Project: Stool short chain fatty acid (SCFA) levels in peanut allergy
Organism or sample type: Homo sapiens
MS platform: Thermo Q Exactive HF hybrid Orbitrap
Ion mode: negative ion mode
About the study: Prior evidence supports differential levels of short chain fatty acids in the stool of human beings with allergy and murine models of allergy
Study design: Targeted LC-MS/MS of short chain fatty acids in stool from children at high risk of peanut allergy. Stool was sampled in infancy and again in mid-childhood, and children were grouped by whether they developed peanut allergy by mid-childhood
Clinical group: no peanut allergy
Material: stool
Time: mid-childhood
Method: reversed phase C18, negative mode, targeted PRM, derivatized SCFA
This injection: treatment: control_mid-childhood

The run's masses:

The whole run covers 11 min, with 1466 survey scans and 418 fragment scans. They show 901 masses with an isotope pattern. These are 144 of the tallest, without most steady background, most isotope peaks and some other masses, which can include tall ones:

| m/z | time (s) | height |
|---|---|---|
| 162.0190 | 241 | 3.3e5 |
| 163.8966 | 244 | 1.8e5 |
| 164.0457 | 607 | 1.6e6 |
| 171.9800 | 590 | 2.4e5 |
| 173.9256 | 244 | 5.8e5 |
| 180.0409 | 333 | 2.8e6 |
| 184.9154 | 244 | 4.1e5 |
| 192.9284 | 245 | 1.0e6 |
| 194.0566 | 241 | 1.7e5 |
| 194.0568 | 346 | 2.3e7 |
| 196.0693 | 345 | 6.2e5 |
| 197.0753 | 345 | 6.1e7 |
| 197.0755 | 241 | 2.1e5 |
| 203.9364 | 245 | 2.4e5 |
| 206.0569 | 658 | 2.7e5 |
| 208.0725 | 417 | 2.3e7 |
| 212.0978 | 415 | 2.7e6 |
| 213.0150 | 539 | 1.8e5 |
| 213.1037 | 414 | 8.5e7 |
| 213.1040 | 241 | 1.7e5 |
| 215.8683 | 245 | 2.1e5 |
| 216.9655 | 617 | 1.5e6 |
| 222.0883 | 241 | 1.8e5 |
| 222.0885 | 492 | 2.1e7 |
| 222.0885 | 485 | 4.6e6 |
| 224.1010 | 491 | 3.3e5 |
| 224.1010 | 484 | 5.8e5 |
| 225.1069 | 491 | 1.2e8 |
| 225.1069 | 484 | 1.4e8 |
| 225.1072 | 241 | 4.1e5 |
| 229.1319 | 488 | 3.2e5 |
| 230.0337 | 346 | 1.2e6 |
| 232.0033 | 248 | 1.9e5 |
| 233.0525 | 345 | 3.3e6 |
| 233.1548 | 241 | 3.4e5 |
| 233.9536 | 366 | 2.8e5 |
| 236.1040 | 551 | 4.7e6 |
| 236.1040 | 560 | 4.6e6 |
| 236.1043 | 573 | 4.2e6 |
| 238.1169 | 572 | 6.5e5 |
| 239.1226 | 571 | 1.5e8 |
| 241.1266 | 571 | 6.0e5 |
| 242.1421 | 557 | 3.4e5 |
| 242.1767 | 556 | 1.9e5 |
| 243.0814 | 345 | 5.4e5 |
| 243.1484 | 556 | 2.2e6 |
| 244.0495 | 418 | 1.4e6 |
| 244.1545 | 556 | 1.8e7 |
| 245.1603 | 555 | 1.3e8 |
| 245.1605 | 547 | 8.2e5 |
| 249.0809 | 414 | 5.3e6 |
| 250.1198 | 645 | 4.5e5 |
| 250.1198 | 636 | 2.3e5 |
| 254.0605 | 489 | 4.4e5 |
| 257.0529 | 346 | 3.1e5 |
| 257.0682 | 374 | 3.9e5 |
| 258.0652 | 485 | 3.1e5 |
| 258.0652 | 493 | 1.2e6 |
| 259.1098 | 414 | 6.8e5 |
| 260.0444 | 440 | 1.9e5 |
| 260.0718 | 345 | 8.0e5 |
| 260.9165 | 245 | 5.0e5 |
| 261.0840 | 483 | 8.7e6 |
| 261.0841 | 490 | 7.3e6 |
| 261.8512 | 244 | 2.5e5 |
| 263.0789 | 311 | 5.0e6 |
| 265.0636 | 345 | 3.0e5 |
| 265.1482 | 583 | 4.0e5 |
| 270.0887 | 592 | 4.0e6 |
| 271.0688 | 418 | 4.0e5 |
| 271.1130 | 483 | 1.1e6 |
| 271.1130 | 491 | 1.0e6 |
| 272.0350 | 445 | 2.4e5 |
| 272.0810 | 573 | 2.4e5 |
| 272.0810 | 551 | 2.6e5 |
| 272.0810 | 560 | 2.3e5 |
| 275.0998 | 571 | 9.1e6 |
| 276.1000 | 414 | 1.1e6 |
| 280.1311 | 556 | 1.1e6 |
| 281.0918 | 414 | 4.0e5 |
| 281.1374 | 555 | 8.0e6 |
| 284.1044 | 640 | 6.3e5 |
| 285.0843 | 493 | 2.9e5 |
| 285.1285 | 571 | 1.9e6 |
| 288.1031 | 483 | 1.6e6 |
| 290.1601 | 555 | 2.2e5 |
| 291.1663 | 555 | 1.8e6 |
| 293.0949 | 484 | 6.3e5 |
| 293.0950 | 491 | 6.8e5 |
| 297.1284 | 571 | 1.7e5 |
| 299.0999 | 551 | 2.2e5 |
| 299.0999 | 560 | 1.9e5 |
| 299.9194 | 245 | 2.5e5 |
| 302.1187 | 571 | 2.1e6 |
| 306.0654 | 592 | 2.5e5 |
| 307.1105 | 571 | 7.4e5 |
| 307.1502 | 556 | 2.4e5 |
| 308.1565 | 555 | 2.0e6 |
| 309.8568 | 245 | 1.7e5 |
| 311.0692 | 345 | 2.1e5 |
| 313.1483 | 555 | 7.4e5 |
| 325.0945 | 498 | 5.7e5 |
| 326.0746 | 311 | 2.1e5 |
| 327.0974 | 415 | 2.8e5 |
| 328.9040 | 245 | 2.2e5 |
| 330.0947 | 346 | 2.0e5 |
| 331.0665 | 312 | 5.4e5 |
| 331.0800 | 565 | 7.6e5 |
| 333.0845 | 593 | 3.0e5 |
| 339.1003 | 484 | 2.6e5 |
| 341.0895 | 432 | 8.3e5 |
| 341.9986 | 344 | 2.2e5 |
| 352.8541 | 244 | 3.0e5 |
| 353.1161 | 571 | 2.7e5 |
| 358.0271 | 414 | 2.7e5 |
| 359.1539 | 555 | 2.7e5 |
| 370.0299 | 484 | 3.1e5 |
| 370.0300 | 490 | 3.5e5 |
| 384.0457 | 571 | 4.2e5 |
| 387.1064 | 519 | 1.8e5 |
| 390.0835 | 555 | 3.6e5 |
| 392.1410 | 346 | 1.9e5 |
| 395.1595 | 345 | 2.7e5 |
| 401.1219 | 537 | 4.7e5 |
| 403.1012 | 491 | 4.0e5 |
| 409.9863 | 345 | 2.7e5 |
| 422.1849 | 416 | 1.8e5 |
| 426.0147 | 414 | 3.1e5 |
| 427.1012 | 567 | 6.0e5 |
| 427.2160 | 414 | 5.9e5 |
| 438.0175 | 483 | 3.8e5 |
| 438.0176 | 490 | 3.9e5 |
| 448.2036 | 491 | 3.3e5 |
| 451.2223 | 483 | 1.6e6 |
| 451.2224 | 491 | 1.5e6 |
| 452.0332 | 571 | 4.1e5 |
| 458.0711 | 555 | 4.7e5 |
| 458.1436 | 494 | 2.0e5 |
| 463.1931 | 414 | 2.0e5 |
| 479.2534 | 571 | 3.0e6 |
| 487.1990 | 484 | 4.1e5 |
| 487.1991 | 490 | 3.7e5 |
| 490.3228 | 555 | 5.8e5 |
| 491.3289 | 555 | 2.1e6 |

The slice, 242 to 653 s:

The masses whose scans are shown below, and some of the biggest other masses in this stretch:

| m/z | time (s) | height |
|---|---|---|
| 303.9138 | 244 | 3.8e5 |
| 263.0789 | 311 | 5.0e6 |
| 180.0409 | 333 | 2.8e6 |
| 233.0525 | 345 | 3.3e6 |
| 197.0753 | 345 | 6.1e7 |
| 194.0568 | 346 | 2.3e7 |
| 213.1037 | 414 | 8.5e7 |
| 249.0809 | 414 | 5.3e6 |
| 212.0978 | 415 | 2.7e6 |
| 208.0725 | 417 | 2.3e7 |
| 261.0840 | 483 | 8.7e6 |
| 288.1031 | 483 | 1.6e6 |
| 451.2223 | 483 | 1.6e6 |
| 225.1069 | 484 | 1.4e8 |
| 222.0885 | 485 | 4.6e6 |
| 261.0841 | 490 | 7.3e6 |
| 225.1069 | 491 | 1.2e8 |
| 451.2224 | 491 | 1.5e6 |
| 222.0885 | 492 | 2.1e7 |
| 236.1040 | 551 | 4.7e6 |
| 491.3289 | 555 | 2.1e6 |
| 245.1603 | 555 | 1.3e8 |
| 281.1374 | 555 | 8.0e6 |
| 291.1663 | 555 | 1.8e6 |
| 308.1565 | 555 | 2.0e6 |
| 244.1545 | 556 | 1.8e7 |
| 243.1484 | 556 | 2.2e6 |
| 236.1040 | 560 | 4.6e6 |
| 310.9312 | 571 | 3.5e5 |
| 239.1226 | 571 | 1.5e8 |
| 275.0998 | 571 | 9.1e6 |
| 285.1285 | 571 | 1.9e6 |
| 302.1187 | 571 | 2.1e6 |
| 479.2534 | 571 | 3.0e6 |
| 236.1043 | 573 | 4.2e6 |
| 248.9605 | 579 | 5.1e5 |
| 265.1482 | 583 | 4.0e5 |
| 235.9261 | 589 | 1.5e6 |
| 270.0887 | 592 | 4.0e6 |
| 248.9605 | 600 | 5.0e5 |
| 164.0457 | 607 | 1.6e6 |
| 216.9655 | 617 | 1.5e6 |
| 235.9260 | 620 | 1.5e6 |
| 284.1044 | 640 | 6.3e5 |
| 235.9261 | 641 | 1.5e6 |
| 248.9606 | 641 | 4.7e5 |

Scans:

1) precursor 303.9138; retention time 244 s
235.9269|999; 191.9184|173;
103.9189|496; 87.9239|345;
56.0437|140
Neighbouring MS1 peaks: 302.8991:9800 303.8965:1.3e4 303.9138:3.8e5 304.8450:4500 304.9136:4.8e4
Likely inorganic or metal-containing ion. (p = 0.80)

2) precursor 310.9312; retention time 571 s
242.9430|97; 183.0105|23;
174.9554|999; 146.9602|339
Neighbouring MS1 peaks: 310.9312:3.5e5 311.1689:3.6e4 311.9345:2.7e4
Likely inorganic or metal-containing ion. (p = 0.80)

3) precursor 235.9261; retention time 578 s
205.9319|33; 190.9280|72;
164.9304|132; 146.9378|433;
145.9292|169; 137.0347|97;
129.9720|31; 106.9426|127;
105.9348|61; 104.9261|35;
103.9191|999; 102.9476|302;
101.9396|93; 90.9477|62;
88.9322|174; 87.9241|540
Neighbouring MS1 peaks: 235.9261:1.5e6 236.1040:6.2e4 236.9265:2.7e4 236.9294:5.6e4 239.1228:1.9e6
Likely inorganic or metal-containing ion. (p = 0.80)

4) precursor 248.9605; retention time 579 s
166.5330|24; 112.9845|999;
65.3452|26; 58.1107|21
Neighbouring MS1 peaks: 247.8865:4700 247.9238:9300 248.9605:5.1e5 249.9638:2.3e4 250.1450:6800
Probably not a sample metabolite as such: salt cluster ion, C4H4O8Na3-. A better scan would help confirm this. (p = 0.95)

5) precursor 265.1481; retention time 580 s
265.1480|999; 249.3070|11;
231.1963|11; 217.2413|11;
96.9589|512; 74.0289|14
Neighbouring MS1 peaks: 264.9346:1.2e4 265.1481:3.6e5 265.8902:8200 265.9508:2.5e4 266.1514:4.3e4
Ion formula probably C12H25O4S-. (p = 0.54).
Peak formulas, by exact mass:
- 96.9589 HO4S- loss of C12H24
- 265.1480 precursor

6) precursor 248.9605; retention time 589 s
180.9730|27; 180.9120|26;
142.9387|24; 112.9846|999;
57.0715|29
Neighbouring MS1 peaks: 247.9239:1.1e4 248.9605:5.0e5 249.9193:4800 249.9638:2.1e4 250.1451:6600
Probably not a sample metabolite as such: salt cluster ion, C4H4O8Na3-. A better scan would help confirm this. (p = 0.95)

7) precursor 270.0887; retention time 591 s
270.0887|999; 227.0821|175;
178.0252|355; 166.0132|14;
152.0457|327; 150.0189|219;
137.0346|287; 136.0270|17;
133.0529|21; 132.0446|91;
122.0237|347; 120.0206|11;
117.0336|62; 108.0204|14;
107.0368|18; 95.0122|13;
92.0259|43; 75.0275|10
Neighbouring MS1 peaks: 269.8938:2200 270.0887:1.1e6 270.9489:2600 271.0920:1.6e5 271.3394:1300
Likely N'-(4-nitrophenyl)-2-phenylacetohydrazide, O=C(Cc1ccccc1)NNc1ccc([N+](=O)[O-])cc1 (C14H13N3O3, [M-H]-). (p = 0.74).
Peak formulas, by exact mass:
- 92.0259 C4H2N3- loss of C10H10O3
- 117.0336 C8H5O- (piece *C(=O)Cc1ccccc1)
- 122.0237 C6H4NO2- (piece *c1ccc([N+](=O)[O-])cc1)
- 132.0446 C8H6NO- (piece *NC(=O)Cc1ccccc1)
- 137.0346 C6H5N2O2- (piece *Nc1ccc([N+](=O)[O-])cc1)
- 150.0189 C7H4NO3- loss of C7H8N2
- 152.0457 C6H6N3O2- (piece *NNc1ccc([N+](=O)[O-])cc1)
- 178.0252 C7H4N3O3- (piece *C(=O)NNc1ccc([N+](=O)[O-])cc1)
- 227.0821 C13H11N2O2- loss of HNCO
- 270.0887 precursor
Chance of each structure for C14H13N3O3 [M-H]-:
- N'-(4-nitrophenyl)-2-phenylacetohydrazide, O=C(Cc1ccccc1)NNc1ccc([N+](=O)[O-])cc1 (0.74)
- not listed (0.26)

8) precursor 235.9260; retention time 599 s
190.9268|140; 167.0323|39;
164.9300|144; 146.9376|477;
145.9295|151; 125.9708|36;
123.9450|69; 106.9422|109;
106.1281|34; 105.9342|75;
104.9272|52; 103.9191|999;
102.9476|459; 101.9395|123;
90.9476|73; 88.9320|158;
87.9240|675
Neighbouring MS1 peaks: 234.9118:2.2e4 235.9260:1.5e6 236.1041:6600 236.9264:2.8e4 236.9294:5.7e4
Likely inorganic or metal-containing ion. (p = 0.80)

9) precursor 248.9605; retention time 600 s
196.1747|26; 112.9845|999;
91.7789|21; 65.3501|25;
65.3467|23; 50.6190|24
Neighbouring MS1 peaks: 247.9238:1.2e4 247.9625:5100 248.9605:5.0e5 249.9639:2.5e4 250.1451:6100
Probably not a sample metabolite as such: salt cluster ion, C4H4O8Na3-. A better scan would help confirm this. (p = 0.95)

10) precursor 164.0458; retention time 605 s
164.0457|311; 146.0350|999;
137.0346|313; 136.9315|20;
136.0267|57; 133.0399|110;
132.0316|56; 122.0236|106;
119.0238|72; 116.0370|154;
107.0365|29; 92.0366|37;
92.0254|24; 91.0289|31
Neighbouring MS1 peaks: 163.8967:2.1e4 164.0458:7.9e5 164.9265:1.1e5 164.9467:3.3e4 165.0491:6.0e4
Ion formula probably C7H6N3O2-. (p = 0.83). Likely class: Benzene and substituted derivatives.
Peak formulas, by exact mass:
- 122.0236 C6H4NO2- loss of CH2N2
- 137.0346 C6H5N2O2- loss of HCN
- 146.0350 C7H4N3O- loss of H2O
- 164.0457 precursor

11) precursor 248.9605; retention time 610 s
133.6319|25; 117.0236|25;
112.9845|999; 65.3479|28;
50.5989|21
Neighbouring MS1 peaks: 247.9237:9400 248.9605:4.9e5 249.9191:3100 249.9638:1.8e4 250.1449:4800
Likely inorganic or metal-containing ion. A better scan would help confirm this. (p = 0.78)

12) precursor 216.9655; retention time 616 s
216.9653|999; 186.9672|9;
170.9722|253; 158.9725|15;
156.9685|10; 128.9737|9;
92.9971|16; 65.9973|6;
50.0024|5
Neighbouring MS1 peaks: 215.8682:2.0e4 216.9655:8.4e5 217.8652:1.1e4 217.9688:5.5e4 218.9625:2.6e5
Ion C6H2ClN2O5-, likely [M-H]- of C6H3ClN2O5; structure open.

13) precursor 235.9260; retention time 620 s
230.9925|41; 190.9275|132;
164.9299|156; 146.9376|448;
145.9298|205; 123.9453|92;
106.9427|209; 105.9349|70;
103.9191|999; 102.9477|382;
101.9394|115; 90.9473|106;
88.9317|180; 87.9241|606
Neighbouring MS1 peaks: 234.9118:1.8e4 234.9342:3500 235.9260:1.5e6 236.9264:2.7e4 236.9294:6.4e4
Likely inorganic or metal-containing ion. (p = 0.80)

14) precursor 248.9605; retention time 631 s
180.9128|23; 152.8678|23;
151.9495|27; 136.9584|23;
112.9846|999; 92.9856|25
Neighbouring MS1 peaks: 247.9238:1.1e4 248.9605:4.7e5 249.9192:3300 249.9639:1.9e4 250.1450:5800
Probably not a sample metabolite as such: salt cluster ion, C4H4O8Na3-. A better scan would help confirm this. (p = 0.95)

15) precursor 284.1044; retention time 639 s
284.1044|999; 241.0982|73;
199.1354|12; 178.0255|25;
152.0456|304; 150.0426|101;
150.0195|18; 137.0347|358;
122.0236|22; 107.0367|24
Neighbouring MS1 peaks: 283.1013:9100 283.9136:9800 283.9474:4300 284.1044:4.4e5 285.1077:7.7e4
Likely N'-(4-nitrophenyl)-3-phenylpropanehydrazide, O=C(CCc1ccccc1)NNc1ccc([N+](=O)[O-])cc1 (C15H15N3O3, [M-H]-). (p = 0.78). Likely class: Benzene and substituted derivatives.
Peak formulas, by exact mass:
- 122.0236 C6H4NO2- (piece *c1ccc([N+](=O)[O-])cc1)
- 137.0347 C6H5N2O2- (piece *Nc1ccc([N+](=O)[O-])cc1)
- 150.0195 C7H4NO3- loss of C8H10N2
- 150.0426 C7H6N2O2-•
- 152.0456 C6H6N3O2- (piece *NNc1ccc([N+](=O)[O-])cc1)
- 178.0255 C7H4N3O3- (piece *C(=O)NNc1ccc([N+](=O)[O-])cc1)
- 241.0982 C14H13N2O2- loss of HNCO
- 284.1044 precursor
Chance of each structure for C15H15N3O3 [M-H]-:
- N'-(4-nitrophenyl)-3-phenylpropanehydrazide, O=C(CCc1ccccc1)NNc1ccc([N+](=O)[O-])cc1 (0.78)
- not listed (0.22)

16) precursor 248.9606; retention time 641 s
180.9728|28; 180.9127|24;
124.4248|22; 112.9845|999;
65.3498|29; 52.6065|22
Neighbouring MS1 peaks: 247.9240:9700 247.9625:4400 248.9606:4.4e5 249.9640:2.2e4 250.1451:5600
Probably not a sample metabolite as such: salt cluster ion, C4H4O8Na3-. A better scan would help confirm this. (p = 0.95)

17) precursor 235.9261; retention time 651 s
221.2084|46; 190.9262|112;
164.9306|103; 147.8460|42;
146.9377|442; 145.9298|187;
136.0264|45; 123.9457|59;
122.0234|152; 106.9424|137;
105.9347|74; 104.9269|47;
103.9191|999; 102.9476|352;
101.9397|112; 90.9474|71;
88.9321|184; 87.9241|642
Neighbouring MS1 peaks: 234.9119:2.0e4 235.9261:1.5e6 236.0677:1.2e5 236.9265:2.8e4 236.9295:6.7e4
Likely inorganic or metal-containing ion. (p = 0.80)

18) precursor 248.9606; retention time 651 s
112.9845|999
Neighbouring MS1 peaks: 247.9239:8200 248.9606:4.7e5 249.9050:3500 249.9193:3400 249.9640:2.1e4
Likely inorganic or metal-containing ion. (p = 0.65)

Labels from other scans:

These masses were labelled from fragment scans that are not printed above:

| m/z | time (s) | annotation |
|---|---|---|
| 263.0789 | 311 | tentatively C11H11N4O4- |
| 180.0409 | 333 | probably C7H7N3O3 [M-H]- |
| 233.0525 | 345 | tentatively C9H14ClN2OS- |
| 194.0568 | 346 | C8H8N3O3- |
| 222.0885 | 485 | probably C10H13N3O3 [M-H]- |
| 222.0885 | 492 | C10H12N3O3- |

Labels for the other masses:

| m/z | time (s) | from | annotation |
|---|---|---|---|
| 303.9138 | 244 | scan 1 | probably an inorganic or metal-containing ion |
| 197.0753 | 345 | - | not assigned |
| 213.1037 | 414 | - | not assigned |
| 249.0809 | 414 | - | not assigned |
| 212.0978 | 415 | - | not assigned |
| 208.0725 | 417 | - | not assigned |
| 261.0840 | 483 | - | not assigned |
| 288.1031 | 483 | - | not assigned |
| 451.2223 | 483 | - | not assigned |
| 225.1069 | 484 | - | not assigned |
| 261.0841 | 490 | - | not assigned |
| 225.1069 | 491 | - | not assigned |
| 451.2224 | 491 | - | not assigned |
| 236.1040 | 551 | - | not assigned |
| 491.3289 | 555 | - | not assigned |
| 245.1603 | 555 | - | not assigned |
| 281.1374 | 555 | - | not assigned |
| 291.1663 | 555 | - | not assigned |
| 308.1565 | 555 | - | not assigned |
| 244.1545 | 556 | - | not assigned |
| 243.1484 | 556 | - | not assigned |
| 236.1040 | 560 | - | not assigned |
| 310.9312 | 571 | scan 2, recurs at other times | probably an inorganic or metal-containing ion (perhaps background, or a peak's tail) |
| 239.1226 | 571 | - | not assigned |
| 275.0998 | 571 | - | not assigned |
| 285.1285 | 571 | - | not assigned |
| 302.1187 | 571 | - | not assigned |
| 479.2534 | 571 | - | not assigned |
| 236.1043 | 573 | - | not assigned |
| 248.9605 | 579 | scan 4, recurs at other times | probably a salt cluster ion (perhaps background, or a peak's tail) |
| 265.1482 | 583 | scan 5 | tentatively C12H25O4S- |
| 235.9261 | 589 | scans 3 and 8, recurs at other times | probably an inorganic or metal-containing ion (perhaps background, or a peak's tail) |
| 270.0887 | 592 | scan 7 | likely N'-(4-nitrophenyl)-2-phenylacetohydrazide, C14H13N3O3 [M-H]- |
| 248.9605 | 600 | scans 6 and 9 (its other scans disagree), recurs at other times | probably a salt cluster ion (perhaps background, or a peak's tail) |
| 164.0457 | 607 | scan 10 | tentatively C7H6N3O2- |
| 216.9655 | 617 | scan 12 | probably C6H3ClN2O5 [M-H]- |
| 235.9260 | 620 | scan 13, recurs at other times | probably an inorganic or metal-containing ion (perhaps background, or a peak's tail) |
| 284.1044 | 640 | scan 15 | likely N'-(4-nitrophenyl)-3-phenylpropanehydrazide, C15H15N3O3 [M-H]- |
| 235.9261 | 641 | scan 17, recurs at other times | probably an inorganic or metal-containing ion (perhaps background, or a peak's tail) |
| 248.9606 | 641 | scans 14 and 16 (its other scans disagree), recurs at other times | probably a salt cluster ion (perhaps background, or a peak's tail) |